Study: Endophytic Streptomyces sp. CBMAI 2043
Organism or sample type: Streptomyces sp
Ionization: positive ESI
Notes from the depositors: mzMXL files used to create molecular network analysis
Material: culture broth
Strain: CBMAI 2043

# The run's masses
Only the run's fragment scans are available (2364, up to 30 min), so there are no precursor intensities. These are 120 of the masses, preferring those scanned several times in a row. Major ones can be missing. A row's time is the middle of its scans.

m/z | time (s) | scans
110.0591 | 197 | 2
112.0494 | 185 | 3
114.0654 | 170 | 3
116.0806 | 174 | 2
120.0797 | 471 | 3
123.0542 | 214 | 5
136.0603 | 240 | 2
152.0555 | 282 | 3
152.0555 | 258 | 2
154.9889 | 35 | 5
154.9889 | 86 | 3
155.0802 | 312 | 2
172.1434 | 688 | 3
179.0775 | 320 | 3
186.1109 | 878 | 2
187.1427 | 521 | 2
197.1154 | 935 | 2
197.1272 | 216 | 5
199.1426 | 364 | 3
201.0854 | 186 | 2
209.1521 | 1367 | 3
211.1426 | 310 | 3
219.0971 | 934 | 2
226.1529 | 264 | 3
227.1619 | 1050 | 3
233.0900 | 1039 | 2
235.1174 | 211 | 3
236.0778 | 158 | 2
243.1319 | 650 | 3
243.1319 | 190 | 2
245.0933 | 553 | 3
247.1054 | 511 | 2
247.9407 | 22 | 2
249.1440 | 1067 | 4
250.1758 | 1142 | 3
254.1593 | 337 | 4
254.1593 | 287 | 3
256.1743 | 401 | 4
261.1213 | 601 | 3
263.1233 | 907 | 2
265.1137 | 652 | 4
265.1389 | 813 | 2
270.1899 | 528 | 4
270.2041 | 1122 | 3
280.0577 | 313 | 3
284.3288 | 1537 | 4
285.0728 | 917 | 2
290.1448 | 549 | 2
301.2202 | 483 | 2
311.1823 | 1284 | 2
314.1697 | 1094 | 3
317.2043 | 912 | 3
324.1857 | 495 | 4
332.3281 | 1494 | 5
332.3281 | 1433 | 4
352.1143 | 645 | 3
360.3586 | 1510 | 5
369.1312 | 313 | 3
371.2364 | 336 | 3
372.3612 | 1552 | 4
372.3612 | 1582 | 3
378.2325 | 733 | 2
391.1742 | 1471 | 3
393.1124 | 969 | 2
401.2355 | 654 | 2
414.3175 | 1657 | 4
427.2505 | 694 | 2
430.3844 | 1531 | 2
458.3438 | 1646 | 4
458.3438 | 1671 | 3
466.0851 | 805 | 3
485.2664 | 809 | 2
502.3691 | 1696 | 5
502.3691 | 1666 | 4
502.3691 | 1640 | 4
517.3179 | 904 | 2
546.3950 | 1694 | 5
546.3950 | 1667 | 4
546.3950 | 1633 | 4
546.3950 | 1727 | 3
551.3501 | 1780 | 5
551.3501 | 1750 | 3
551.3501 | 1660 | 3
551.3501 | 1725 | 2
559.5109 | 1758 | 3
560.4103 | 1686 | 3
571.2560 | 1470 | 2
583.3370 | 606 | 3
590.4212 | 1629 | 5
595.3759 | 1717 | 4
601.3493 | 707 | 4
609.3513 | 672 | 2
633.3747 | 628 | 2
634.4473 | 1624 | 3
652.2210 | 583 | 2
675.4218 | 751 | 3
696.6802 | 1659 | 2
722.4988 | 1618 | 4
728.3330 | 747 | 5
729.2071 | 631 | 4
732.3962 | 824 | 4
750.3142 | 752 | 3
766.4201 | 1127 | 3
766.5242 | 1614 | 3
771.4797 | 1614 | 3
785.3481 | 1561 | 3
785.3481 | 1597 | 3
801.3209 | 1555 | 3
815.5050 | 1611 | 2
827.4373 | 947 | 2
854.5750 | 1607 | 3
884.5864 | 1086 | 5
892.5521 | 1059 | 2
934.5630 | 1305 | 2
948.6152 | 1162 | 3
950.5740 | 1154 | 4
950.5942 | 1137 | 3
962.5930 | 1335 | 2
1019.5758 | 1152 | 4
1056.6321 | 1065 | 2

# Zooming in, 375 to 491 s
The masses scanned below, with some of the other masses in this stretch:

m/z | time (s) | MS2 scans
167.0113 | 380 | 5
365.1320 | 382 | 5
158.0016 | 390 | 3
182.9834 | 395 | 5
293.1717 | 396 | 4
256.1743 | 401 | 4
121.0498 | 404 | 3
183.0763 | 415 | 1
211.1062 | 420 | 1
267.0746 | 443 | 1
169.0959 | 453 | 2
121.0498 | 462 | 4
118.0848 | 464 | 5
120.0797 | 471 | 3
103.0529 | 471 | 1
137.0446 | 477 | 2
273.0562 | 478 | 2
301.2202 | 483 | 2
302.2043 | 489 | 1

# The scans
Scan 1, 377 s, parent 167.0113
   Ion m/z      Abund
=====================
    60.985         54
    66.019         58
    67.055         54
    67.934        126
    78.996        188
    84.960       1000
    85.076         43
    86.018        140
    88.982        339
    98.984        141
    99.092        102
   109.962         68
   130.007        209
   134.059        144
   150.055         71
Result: Likely inorganic or metal-containing ion. (p = 0.80)

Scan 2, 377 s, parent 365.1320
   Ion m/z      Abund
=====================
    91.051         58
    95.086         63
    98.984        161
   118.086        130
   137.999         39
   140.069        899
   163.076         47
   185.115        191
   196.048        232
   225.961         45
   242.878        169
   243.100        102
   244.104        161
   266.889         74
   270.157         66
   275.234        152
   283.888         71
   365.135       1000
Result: By mass alone: 118.086 C5H12NO2+, 95.086 C7H11+.

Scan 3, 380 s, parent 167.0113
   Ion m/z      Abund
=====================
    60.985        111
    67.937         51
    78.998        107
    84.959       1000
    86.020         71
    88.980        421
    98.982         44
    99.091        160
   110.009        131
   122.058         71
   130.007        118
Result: Likely inorganic or metal-containing ion. (p = 0.80)

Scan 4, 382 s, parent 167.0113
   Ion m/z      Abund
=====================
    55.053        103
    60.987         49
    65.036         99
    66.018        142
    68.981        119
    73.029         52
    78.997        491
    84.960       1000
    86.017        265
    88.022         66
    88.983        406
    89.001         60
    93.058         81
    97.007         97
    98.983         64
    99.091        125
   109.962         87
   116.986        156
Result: Likely inorganic or metal-containing ion. (p = 0.80)

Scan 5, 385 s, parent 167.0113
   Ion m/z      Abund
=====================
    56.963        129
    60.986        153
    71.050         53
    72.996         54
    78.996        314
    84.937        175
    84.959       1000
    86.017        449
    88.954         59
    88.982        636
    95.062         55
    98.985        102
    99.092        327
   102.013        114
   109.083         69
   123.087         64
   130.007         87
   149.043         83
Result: Likely inorganic or metal-containing ion. (p = 0.80)

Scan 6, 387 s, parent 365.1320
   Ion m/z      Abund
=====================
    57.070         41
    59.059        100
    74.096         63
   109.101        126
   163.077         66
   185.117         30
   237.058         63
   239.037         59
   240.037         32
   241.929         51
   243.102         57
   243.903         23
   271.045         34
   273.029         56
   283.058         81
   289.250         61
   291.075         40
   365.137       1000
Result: By mass alone: 109.101 C8H13+, 74.096 C4H12N+, 57.070 C4H9+.

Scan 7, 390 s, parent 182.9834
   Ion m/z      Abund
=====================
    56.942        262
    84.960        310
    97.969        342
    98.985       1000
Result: Likely inorganic or metal-containing ion. (p = 0.80)

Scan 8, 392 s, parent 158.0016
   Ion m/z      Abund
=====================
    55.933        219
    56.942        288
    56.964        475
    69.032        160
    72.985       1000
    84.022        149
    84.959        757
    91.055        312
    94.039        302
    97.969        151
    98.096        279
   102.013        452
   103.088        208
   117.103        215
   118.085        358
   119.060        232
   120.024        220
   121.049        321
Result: No confident match or formula.

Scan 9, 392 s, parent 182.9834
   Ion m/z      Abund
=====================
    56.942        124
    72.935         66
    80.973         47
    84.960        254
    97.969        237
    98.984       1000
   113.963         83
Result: Likely inorganic or metal-containing ion. (p = 0.80)

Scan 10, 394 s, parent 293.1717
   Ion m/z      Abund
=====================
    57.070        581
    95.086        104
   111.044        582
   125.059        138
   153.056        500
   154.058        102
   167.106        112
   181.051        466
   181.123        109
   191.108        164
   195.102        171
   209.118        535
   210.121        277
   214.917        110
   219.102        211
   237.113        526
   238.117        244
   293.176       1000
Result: Ion formula probably C17H25O4+. A better scan would help confirm this. (p = 0.85).
Peak formulas, by exact mass:
- 293.176 = C17H25O4+ precursor
- 237.113 = C13H17O4+
- 219.102 = C13H15O3+
- 209.118 = C12H17O3+
- 195.102 = C11H15O3+
- 181.123 = C11H17O2+
- 125.059 = C7H9O2+
- 111.044 = C6H7O2+
- 95.086 = C7H11+
- 57.070 = C4H9+

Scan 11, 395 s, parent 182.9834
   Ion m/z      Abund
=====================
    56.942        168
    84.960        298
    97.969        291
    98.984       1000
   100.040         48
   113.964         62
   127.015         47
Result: Likely inorganic or metal-containing ion. (p = 0.80)

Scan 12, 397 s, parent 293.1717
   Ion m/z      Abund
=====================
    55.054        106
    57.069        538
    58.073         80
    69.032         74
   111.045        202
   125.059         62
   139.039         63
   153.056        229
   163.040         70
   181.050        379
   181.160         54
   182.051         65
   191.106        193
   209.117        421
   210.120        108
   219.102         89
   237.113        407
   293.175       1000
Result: Ion formula probably C17H25O4+. A better scan would help confirm this. (p = 0.83).
Peak formulas, by exact mass:
- 293.175 = C17H25O4+ precursor
- 237.113 = C13H17O4+
- 219.102 = C13H15O3+
- 209.117 = C12H17O3+
- 191.106 = C12H15O2+
- 181.050 = C9H9O4+
- 139.039 = C7H7O3+
- 125.059 = C7H9O2+
- 111.045 = C6H7O2+
- 57.069 = C4H9+
- 55.054 = C4H7+

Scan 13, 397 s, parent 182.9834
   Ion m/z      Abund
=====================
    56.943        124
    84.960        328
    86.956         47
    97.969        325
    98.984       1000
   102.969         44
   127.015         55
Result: Likely inorganic or metal-containing ion. (p = 0.80)

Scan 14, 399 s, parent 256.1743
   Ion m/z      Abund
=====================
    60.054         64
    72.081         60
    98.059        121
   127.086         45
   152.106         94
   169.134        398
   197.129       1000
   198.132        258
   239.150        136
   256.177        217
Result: Likely formula C11H21N5O2 ([M+H]+, ion C11H22N5O2+). (p = 0.96). Class: Carboxylic acids and derivatives.
Candidates for C11H21N5O2 [M+H]+, with the chance of each:
- CC(C)C1NC(=O)C(CCCNC(=N)N)NC1=O (in silico) (0.18)
- none of these (0.82)
Peak formulas, by exact mass:
- 256.177 = C11H22N5O2+ precursor
- 239.150 = C11H19N4O2+
- 197.129 = C10H17N2O2+
- 169.134 = C9H17N2O+
- 152.106 = C9H14NO+
- 127.086 = C6H11N2O+
- 98.059 = C5H8NO+
- 72.081 = C4H10N+

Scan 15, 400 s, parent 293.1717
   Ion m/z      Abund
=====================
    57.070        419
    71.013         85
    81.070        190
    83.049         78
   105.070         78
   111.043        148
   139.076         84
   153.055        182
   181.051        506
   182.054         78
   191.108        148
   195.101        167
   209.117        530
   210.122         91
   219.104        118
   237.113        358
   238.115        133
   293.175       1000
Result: Ion formula probably C17H25O4+. A better scan would help confirm this. (p = 0.81).
Peak formulas, by exact mass:
- 293.175 = C17H25O4+ precursor
- 237.113 = C13H17O4+
- 209.117 = C12H17O3+
- 195.101 = C11H15O3+
- 181.051 = C9H9O4+
- 153.055 = C8H9O3+
- 139.076 = C8H11O2+
- 111.043 = C6H7O2+
- 105.070 = C8H9+
- 83.049 = C5H7O+
- 81.070 = C6H9+
- 71.013 = C3H3O2+
- 57.070 = C4H9+

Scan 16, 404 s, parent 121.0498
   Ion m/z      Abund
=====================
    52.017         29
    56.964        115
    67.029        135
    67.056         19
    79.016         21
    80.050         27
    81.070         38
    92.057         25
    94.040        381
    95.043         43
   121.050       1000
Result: Likely Purine, c1ncc2nc[nH]c2n1 (C5H4N4, [M+H]+). (p = 0.70).
Candidates for C5H4N4 [M+H]+, with the chance of each:
- Purine, c1ncc2nc[nH]c2n1 (0.70)
- 2,4,7,8-tetrazabicyclo[4.2.1]nona-1(8),2,4,6(9)-tetraene, C1=NC=Nc2cc1[nH]n2 (0.03)
- none of these (0.27)
Peak formulas, by exact mass:
- 121.050 = C5H5N4+ precursor
- 94.040 = C4H4N3+
- 67.029 = C3H3N2+

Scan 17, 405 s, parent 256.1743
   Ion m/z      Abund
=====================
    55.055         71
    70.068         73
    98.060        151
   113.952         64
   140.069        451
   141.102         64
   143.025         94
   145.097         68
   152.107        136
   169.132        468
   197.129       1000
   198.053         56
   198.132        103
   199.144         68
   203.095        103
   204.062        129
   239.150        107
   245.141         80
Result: Ion formula probably C11H22N5O2+. (p = 0.57). Class: Carboxylic acids and derivatives.
Candidates for C11H21N5O2 [M+H]+, with the chance of each:
- CC(C)C1NC(=O)C(CCCNC(=N)N)NC1=O (in silico) (0.08)
- NC(N)=NCCCCNC(=O)C1CCCN1C=O (0.07)
- none of these (0.85)
Peak formulas, by exact mass:
- 239.150 = C11H19N4O2+
- 199.144 = C10H19N2O2+
- 197.129 = C10H17N2O2+
- 152.107 = C9H14NO+
- 145.097 = C6H13N2O2+
- 141.102 = C7H13N2O+
- 140.069 = C5H8N4O+•
- 98.060 = C5H8NO+
- 55.055 = C4H7+

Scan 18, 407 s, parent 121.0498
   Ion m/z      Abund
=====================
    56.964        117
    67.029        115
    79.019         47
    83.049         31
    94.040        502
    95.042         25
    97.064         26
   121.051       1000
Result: Ion formula probably C5H5N4+. A better scan would help confirm this. (p = 0.76).
Candidates for C5H4N4 [M+H]+, with the chance of each:
- Purine, c1ncc2nc[nH]c2n1 (0.26)
- 2-(1H-azirin-2-yl)-1,3,5-triazine, C1=C(c2ncncn2)N1 (0.03)
- none of these (0.71)
Peak formulas, by exact mass:
- 121.051 = C5H5N4+ precursor
- 94.040 = C4H4N3+
- 67.029 = C3H3N2+

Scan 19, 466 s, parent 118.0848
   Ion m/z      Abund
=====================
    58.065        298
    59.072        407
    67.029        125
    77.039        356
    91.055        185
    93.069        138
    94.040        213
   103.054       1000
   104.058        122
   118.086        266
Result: The ion is C5H12NO2+. Some main peaks are unassigned, so the spectrum may be mixed.

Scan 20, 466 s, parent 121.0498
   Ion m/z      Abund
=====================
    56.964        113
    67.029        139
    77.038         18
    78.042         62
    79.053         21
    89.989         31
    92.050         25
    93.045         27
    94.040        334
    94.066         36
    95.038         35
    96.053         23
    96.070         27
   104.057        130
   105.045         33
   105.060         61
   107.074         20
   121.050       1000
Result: Likely formula C5H4N4 ([M+H]+, ion C5H5N4+). (p = 0.94).
Candidates for C5H4N4 [M+H]+, with the chance of each:
- Purine, c1ncc2nc[nH]c2n1 (0.39)
- 1H-pyrrolo[2,3-d]imidazol-5-imine, N=C1C=c2[nH]cnc2=N1 (0.15)
- none of these (0.46)
Peak formulas, by exact mass:
- 121.050 = C5H5N4+ precursor
- 94.040 = C4H4N3+
- 67.029 = C3H3N2+

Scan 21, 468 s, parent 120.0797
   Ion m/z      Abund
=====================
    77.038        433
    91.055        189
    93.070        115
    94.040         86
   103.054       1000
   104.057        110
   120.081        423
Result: The ion is C8H10N+. (p = 1.00).
Peak formulas, by exact mass:
- 120.081 = C8H10N+ precursor
- 103.054 = C8H7+
- 93.070 = C7H9+
- 91.055 = C7H7+
- 77.038 = C6H5+

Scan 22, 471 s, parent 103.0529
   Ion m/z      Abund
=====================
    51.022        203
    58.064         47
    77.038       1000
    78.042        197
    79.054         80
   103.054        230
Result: Tentative formulas, best first: C8H7+ 0.81. Assuming C8H7+: fragment formulas: 77.038 C6H5+, 51.022 C4H3+.

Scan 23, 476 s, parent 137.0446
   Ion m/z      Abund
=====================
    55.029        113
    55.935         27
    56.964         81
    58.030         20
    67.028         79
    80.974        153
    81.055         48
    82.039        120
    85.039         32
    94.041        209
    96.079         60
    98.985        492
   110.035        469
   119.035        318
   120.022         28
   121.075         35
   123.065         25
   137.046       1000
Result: Likely formula C5H4N4O ([M+H]+, ion C5H5N4O+). (p = 0.93).
Candidates for C5H4N4O [M+H]+, with the chance of each:
- Allopurinol, Oc1ncnc2n[nH]cc12 (0.12)
- Hypoxanthine, Oc1ncnc2nc[nH]c12 (0.12)
- 3H-pyrazolo[4,3-d]pyrimidin-7-ol, Oc1ncnc2c1N=NC2 (0.04)
- none of these (0.72)
Peak formulas, by exact mass:
- 137.046 = C5H5N4O+ precursor
- 119.035 = C5H3N4+
- 110.035 = C4H4N3O+
- 94.041 = C4H4N3+
- 82.039 = C3H4N3+
- 55.029 = C2H3N2+

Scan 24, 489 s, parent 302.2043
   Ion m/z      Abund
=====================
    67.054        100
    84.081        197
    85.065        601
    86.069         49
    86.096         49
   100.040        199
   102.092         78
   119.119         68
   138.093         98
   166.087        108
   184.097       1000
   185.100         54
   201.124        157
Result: Ion formula probably C14H28N3O4+. (p = 0.70).
Candidates for C14H27N3O4 [M+H]+, with the chance of each:
- NCCCCCN(O)C(=O)CCC(=O)NCCCCC=O (in silico) (0.12)
- none of these (0.88)
Peak formulas, by exact mass:
- 201.124 = C9H17N2O3+
- 184.097 = C9H14NO3+
- 166.087 = C9H12NO2+
- 102.092 = C5H12NO+
- 100.040 = C4H6NO2+
- 86.096 = C5H12N+
- 85.065 = C5H9O+
- 84.081 = C5H10N+
- 67.054 = C5H7+

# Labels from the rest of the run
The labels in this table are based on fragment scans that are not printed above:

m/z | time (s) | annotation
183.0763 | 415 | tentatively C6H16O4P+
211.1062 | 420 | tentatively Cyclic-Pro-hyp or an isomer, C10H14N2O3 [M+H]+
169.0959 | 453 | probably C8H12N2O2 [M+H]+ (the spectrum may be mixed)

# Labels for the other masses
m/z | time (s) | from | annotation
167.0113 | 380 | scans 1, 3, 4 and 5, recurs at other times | probably an inorganic or metal-containing ion (perhaps background, or a peak's tail)
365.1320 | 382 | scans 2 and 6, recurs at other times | not assigned (perhaps background, or a peak's tail)
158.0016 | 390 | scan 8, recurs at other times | not assigned (perhaps background, or a peak's tail)
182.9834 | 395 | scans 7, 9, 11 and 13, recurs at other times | probably an inorganic or metal-containing ion (perhaps background, or a peak's tail)
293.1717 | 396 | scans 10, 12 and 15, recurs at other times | tentatively C17H25O4+ (perhaps background, or a peak's tail)
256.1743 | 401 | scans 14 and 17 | probably C11H21N5O2 [M+H]+
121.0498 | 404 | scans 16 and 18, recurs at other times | likely Purine, C5H4N4 [M+H]+ (perhaps background, or a peak's tail)
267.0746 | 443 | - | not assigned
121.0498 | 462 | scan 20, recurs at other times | probably C5H4N4 [M+H]+ (perhaps background, or a peak's tail)
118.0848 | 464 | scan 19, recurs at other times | probably C5H12NO2+ (the spectrum may be mixed) (perhaps background, or a peak's tail)
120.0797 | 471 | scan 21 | C8H10N+
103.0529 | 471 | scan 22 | not assigned
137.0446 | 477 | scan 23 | probably C5H4N4O [M+H]+
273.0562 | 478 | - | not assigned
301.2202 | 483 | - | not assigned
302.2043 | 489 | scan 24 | tentatively C14H28N3O4+